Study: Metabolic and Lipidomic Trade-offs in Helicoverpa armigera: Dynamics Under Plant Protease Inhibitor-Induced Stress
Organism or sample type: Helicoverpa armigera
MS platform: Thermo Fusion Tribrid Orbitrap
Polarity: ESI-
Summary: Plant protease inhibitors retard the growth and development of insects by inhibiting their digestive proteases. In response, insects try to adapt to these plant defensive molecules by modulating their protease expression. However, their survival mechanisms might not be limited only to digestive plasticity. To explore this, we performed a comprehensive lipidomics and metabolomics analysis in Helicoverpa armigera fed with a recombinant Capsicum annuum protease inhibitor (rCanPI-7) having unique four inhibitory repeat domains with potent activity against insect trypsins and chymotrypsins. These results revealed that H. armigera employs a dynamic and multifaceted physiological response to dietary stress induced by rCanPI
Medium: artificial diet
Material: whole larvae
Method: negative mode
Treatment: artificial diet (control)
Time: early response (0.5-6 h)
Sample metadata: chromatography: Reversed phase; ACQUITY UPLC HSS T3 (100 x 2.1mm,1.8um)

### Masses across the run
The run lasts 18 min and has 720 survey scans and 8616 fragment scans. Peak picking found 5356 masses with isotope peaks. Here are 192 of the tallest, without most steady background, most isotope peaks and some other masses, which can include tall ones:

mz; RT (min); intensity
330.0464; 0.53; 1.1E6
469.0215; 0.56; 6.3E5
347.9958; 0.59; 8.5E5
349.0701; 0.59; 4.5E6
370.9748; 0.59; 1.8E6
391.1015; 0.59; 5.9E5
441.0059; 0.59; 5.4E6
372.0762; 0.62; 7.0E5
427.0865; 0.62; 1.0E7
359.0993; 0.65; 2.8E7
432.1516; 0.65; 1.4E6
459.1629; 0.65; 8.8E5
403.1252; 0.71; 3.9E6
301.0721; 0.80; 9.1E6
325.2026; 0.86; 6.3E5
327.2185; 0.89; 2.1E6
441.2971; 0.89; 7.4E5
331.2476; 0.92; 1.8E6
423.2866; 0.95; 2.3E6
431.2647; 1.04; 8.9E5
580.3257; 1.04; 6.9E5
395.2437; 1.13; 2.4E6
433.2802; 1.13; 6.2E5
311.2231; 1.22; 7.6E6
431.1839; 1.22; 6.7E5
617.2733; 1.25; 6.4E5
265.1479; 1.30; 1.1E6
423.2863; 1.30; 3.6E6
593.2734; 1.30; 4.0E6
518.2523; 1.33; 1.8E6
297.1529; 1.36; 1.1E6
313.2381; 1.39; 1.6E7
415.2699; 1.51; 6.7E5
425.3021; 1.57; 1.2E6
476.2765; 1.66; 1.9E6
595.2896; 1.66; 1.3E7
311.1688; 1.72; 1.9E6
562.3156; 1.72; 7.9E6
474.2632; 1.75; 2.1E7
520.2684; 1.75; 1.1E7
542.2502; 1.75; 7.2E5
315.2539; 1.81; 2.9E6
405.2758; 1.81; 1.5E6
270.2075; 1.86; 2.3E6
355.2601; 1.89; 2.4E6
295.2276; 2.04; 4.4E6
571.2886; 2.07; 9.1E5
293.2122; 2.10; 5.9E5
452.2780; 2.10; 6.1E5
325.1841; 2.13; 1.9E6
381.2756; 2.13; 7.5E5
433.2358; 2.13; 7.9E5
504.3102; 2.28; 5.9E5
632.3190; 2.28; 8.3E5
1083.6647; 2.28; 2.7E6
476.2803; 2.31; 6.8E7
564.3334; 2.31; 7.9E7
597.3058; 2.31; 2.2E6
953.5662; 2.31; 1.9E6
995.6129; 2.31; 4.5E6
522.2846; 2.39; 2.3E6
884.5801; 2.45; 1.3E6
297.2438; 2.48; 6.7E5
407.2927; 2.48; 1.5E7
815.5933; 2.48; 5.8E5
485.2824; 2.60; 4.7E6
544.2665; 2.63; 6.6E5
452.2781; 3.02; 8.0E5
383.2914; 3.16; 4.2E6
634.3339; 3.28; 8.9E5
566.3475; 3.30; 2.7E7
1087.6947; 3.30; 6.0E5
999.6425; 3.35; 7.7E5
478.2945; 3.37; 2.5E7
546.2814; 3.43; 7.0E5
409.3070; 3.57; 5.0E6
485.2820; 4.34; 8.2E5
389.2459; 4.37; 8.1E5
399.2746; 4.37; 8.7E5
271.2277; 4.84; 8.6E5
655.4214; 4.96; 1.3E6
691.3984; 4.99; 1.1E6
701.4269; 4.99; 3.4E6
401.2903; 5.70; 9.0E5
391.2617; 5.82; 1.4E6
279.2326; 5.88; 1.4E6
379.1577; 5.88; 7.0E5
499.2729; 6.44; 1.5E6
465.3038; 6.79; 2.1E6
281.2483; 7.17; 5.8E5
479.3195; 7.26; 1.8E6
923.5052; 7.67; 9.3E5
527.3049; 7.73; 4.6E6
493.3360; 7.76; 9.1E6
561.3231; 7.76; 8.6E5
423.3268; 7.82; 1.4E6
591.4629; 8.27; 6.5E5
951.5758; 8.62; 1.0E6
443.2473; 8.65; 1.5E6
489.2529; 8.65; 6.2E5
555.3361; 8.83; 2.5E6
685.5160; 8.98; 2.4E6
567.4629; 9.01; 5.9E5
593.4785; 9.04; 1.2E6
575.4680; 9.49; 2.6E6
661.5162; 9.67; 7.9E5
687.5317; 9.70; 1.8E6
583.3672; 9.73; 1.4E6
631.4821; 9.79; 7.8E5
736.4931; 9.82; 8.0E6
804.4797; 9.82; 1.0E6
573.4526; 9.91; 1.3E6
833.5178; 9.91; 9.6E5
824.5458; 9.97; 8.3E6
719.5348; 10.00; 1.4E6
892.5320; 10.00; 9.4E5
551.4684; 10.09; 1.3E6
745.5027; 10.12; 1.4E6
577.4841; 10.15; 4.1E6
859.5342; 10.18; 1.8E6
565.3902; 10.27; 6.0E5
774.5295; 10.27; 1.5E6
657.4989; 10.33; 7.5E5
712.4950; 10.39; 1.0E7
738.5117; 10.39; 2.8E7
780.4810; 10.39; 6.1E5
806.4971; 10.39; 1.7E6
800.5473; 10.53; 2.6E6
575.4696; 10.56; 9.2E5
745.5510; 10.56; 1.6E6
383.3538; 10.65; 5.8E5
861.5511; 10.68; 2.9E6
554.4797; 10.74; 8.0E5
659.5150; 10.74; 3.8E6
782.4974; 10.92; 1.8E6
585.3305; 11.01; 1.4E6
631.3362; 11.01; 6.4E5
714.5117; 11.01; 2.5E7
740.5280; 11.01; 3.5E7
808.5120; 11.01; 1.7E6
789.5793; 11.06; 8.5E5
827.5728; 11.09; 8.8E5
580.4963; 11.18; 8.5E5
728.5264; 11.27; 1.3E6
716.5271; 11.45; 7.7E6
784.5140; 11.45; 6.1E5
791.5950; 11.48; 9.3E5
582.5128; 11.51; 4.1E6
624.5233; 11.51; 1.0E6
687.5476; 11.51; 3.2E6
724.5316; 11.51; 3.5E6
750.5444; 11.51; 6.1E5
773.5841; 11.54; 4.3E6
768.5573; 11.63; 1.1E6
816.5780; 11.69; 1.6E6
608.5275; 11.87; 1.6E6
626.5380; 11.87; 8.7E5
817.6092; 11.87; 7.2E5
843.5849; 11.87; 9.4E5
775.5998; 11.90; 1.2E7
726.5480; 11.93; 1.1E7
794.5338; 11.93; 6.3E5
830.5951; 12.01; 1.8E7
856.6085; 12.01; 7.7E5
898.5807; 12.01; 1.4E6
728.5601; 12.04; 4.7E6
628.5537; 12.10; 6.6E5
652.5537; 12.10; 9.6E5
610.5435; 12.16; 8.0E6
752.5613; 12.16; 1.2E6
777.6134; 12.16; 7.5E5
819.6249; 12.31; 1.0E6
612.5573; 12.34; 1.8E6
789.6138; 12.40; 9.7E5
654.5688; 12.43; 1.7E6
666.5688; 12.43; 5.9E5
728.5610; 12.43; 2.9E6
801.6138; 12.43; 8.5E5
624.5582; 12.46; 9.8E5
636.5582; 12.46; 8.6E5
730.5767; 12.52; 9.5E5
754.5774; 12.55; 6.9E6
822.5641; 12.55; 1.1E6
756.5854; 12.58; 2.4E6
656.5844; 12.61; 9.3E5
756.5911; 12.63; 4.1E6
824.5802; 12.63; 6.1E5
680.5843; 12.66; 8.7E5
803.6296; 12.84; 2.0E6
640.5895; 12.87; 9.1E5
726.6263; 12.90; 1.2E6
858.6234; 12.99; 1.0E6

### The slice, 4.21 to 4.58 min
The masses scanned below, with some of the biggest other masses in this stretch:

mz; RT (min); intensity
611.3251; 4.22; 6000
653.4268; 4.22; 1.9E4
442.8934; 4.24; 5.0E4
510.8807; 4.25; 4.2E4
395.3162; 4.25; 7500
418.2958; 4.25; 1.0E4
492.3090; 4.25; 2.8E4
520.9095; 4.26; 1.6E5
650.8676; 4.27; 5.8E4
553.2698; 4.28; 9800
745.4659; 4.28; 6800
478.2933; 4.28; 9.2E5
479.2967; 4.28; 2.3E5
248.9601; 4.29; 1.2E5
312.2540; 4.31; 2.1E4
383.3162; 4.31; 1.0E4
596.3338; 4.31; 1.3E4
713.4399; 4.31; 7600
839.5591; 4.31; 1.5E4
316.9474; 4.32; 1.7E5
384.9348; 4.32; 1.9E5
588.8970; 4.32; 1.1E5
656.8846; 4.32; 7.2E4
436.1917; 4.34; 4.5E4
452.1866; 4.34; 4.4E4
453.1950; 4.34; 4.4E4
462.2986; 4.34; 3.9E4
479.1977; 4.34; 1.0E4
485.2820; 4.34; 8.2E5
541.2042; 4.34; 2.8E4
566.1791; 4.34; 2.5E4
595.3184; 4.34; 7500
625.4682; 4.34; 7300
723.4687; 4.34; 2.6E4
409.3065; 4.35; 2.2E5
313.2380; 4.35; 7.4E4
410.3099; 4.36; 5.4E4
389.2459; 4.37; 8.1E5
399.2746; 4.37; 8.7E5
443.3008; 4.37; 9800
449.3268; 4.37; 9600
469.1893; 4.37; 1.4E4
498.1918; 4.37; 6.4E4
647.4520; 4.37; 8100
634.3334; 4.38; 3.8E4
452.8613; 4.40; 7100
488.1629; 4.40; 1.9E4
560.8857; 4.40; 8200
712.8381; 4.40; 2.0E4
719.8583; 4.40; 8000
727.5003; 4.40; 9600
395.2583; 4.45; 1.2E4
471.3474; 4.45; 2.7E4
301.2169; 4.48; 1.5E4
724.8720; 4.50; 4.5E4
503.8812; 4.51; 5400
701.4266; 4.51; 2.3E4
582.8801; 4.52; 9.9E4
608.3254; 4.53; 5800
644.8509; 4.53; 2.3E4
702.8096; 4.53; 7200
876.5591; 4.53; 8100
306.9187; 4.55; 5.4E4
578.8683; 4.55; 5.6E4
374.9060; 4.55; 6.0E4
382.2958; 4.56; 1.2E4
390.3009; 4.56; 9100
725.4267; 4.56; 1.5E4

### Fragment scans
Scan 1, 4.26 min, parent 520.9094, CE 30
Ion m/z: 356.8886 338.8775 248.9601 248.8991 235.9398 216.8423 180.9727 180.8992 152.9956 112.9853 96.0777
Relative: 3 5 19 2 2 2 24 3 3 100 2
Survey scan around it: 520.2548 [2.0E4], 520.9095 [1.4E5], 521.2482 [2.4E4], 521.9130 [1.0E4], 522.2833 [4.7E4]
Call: Reads as inorganic or metal-containing ion. Estimated probability 0.80.

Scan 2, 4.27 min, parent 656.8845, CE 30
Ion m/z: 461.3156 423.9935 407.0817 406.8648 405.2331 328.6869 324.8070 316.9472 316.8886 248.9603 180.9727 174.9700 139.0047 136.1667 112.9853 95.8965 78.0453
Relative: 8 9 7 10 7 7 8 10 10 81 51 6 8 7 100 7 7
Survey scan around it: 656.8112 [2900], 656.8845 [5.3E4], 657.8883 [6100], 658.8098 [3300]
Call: Reads as inorganic or metal-containing ion. Estimated probability 0.80.

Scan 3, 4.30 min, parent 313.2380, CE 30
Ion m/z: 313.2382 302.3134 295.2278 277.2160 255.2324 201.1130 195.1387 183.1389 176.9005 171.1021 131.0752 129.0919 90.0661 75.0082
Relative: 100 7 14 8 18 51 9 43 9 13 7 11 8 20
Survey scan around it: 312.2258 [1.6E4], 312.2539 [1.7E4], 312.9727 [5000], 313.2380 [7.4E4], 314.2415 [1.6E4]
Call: Probably FA 18:1;O2, C18H34O4, as [M-H]-. Estimated probability 0.77.
Peaks:
- m/z 75.0082 C2H3O3-
- m/z 129.0919 C7H13O2-
- m/z 171.1021 C9H15O3-
- m/z 183.1389 C11H19O2-
- m/z 195.1387 C12H19O2-
- m/z 201.1130 C10H17O4-
- m/z 255.2324 C16H31O2- (loss of C2H2O2)
- m/z 277.2160 C18H29O2- (loss of 2 H2O)
- m/z 295.2278 C18H31O3- (loss of H2O)
- m/z 313.2382 C18H33O4- precursor

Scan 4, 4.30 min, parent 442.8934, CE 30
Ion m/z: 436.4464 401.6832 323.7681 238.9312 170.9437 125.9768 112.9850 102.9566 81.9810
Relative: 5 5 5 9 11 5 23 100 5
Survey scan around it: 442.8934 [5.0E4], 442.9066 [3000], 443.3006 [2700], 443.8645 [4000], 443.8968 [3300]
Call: Reads as inorganic or metal-containing ion. Estimated probability 0.80.

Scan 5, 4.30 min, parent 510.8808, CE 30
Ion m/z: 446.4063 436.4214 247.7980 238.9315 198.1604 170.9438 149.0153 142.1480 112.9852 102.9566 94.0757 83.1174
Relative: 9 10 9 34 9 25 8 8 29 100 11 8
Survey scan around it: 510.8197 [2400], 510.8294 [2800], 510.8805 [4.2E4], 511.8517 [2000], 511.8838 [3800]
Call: Reads as inorganic or metal-containing ion. Estimated probability 0.80.

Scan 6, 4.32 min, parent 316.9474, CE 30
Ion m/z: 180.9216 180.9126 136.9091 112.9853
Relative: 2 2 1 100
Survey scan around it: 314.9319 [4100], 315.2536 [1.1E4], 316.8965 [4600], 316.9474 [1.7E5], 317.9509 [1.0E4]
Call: Reads as inorganic or metal-containing ion. Estimated probability 0.80.

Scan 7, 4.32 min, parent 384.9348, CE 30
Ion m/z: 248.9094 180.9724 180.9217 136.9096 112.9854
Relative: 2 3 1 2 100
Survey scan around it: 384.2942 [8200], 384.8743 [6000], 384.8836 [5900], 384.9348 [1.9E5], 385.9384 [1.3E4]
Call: Probably not a sample metabolite as such: salt cluster ion, C6O6F9Na2-. Estimated probability 0.94.

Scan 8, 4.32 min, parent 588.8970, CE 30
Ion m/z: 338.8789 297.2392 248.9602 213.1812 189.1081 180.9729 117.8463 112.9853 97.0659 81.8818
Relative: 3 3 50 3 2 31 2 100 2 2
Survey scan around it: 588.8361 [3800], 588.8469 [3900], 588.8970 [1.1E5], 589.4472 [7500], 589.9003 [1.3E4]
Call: Reads as inorganic or metal-containing ion. Estimated probability 0.80.

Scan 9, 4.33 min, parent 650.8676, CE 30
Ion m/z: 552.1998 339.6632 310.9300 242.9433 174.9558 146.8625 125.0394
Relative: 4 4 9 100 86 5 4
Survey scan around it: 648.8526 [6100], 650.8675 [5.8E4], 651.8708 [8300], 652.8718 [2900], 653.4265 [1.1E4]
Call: Reads as inorganic or metal-containing ion. A better scan would help confirm this. Estimated probability 0.78.

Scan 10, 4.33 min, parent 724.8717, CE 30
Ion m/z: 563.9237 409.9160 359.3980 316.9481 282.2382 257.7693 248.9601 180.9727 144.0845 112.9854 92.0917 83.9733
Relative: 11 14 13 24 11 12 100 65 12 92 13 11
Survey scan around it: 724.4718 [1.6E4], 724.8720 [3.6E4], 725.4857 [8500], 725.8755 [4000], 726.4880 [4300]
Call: Probably not a sample metabolite as such: salt cluster ion, C11H7O18F6Na8-. Estimated probability 0.87.

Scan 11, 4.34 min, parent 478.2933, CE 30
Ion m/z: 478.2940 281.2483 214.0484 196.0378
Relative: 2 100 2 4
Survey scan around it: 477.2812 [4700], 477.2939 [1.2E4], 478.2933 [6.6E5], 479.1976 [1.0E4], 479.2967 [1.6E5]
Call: A weak lead: LPE 18:1, C23H46NO7P, [M-H]-. Estimated probability 0.56.
Peaks:
- m/z 196.0378 C5H11NO5P-
- m/z 281.2483 C18H33O2-
- m/z 478.2940 C23H45NO7P- precursor

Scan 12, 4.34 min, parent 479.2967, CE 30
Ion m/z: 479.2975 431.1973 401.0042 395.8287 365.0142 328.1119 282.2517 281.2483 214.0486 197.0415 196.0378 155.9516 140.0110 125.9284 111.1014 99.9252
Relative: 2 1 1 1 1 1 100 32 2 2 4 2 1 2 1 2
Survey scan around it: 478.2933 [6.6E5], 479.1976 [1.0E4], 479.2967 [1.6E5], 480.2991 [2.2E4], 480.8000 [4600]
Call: Composition C23H45NO7P-; not identified further. The selected precursor is its M+1 isotope peak.

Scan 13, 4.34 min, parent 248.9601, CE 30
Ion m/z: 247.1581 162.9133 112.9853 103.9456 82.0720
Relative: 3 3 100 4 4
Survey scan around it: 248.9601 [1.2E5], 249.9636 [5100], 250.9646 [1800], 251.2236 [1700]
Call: Reads as inorganic or metal-containing ion. Estimated probability 0.65.

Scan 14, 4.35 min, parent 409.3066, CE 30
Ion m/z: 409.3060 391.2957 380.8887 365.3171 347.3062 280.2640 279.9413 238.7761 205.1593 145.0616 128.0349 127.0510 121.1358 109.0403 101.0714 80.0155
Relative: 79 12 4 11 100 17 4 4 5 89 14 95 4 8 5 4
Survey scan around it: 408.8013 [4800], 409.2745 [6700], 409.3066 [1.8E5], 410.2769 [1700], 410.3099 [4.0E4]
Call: A weak lead: FA 18:1 amide of glutamine, C23H42N2O4, [M-H]-. Estimated probability 0.61.
Peaks:
- m/z 101.0714 C4H9N2O-
- m/z 109.0403 C5H5N2O-
- m/z 127.0510 C5H7N2O2-
- m/z 128.0349 C5H6NO3-
- m/z 145.0616 C5H9N2O3-
- m/z 205.1593 C14H21O-
- m/z 280.2640 C18H34NO-
- m/z 347.3062 C22H39N2O- (loss of CH2O3)
- m/z 365.3171 C22H41N2O2- (loss of CO2)
- m/z 391.2957 C23H39N2O3- (loss of H2O)
- m/z 409.3060 C23H41N2O4- precursor

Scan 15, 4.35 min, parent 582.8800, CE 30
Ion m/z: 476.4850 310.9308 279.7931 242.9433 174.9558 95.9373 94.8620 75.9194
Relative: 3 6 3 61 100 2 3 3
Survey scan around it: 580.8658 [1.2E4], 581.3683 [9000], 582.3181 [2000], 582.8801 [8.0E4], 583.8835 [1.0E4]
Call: Reads as inorganic or metal-containing ion. Estimated probability 0.80.

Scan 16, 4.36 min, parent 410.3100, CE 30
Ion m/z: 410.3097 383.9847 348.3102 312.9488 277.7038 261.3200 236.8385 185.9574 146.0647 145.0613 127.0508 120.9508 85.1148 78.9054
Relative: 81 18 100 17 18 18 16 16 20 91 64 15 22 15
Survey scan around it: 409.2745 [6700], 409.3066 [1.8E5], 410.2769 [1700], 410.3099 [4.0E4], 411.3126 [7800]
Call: Composition C23H41N2O4-; not identified further. The selected precursor is its M+1 isotope peak.

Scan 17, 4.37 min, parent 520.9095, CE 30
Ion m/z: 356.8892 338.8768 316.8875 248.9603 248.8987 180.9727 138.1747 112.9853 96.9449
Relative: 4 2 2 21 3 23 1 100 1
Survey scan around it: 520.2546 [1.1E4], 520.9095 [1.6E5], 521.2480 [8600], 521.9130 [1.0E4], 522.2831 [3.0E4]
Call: Reads as inorganic or metal-containing ion. Estimated probability 0.80.

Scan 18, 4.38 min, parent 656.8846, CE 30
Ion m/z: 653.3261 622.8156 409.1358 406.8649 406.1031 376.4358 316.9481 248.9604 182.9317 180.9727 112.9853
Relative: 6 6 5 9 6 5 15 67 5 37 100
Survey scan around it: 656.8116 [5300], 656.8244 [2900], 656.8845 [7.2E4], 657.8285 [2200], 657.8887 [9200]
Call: Reads as inorganic or metal-containing ion. Estimated probability 0.80.

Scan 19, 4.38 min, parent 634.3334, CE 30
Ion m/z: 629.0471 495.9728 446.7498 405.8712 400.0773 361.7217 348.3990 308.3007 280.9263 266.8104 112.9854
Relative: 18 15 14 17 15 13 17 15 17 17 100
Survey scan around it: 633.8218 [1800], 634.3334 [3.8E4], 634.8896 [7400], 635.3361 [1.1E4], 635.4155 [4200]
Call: Tentative composition C28H54NNaO11P-. Another ion of the same compound would help confirm this. Some main peaks are unassigned, so the spectrum may be mixed.

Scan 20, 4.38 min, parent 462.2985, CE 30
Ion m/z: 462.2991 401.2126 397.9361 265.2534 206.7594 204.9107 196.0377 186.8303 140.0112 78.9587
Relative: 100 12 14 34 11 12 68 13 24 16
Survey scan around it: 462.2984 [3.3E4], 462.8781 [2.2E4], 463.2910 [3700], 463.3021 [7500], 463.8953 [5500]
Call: Composition C23H45NO6P-; not identified further. Estimated probability 0.99. Likely class: Glycerophospholipids.
Peaks:
- m/z 78.9587 O3P-
- m/z 140.0112 C2H7NO4P-
- m/z 196.0377 C5H11NO5P-
- m/z 265.2534 C18H33O-
- m/z 462.2991 C23H45NO6P- precursor

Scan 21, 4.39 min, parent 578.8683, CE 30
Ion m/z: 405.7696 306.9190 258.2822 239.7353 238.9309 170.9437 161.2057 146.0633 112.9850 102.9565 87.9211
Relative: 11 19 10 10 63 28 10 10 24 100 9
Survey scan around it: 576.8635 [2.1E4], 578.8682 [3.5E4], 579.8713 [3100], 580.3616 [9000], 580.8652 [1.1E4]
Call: Reads as inorganic or metal-containing ion. Estimated probability 0.80.

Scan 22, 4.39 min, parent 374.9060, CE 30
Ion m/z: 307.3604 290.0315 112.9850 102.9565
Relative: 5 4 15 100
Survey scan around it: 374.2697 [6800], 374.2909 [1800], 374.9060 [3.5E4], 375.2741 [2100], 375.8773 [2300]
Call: Reads as inorganic or metal-containing ion. Estimated probability 0.65.

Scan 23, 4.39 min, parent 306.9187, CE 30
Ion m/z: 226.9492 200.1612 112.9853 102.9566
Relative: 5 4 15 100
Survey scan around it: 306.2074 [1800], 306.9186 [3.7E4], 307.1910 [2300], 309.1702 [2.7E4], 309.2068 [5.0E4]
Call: Reads as inorganic or metal-containing ion. Estimated probability 0.65.

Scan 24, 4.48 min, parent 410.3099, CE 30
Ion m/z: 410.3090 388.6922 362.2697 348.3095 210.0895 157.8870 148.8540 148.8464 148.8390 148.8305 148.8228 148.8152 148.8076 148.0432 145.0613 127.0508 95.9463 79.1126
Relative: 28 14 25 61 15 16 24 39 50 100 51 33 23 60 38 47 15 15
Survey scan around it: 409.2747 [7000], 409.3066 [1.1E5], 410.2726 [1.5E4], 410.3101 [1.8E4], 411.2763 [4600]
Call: Composition C23H41N2O4-; not identified further. The selected precursor is its M+1 isotope peak.

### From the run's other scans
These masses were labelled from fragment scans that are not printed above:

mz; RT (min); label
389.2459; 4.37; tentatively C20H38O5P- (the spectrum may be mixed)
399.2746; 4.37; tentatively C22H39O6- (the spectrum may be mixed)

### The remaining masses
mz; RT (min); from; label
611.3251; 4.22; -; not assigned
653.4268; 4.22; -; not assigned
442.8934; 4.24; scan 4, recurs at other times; probably an inorganic or metal-containing ion (perhaps background, or a peak's tail)
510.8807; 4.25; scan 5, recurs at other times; probably an inorganic or metal-containing ion (perhaps background, or a peak's tail)
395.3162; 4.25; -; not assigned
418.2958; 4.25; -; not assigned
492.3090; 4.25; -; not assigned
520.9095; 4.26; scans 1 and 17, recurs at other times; probably an inorganic or metal-containing ion (perhaps background, or a peak's tail)
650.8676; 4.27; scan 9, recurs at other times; probably an inorganic or metal-containing ion (perhaps background, or a peak's tail)
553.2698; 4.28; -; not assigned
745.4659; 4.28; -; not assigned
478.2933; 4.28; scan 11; tentatively LPE 18:1, C23H46NO7P [M-H]-
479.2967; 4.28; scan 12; perhaps an isotope peak of C23H45NO7P-
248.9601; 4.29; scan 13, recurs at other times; probably an inorganic or metal-containing ion (perhaps background, or a peak's tail)
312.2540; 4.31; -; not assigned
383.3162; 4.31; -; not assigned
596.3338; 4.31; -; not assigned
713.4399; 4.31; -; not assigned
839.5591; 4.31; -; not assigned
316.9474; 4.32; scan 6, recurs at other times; probably an inorganic or metal-containing ion (perhaps background, or a peak's tail)
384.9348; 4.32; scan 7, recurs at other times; probably a salt cluster ion (perhaps background, or a peak's tail)
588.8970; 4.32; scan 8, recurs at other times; probably an inorganic or metal-containing ion (perhaps background, or a peak's tail)
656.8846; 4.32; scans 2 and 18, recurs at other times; probably an inorganic or metal-containing ion (perhaps background, or a peak's tail)
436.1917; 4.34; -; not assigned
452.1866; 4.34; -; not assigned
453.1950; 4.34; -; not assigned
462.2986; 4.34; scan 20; C23H45NO6P-
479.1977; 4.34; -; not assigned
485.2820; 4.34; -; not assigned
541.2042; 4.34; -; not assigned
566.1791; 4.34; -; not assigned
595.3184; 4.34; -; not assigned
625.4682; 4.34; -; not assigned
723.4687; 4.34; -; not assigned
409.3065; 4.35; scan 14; tentatively FA 18:1 amide of glutamine, C23H42N2O4 [M-H]-
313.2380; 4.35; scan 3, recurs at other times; likely FA 18:1;O2, C18H34O4 [M-H]- (perhaps background, or a peak's tail)
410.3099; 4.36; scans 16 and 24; perhaps an isotope peak of C23H41N2O4-
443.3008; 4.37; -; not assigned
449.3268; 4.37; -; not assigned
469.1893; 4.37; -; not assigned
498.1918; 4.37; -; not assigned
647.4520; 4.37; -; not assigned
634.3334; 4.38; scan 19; tentatively C28H54NNaO11P- (the spectrum may be mixed)
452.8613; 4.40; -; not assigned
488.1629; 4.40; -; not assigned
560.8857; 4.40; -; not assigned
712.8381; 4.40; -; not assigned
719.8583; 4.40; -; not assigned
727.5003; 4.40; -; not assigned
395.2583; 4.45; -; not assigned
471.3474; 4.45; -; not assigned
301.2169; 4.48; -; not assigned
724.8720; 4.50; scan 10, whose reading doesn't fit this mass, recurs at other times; not assigned (perhaps background, or a peak's tail)
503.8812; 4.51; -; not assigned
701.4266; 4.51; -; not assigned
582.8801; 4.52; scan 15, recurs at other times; probably an inorganic or metal-containing ion (perhaps background, or a peak's tail)
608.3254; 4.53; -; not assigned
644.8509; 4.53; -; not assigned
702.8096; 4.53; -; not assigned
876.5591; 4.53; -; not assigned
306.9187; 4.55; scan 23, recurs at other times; probably an inorganic or metal-containing ion (perhaps background, or a peak's tail)
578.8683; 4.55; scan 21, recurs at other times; probably an inorganic or metal-containing ion (perhaps background, or a peak's tail)
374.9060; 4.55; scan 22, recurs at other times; probably an inorganic or metal-containing ion (perhaps background, or a peak's tail)
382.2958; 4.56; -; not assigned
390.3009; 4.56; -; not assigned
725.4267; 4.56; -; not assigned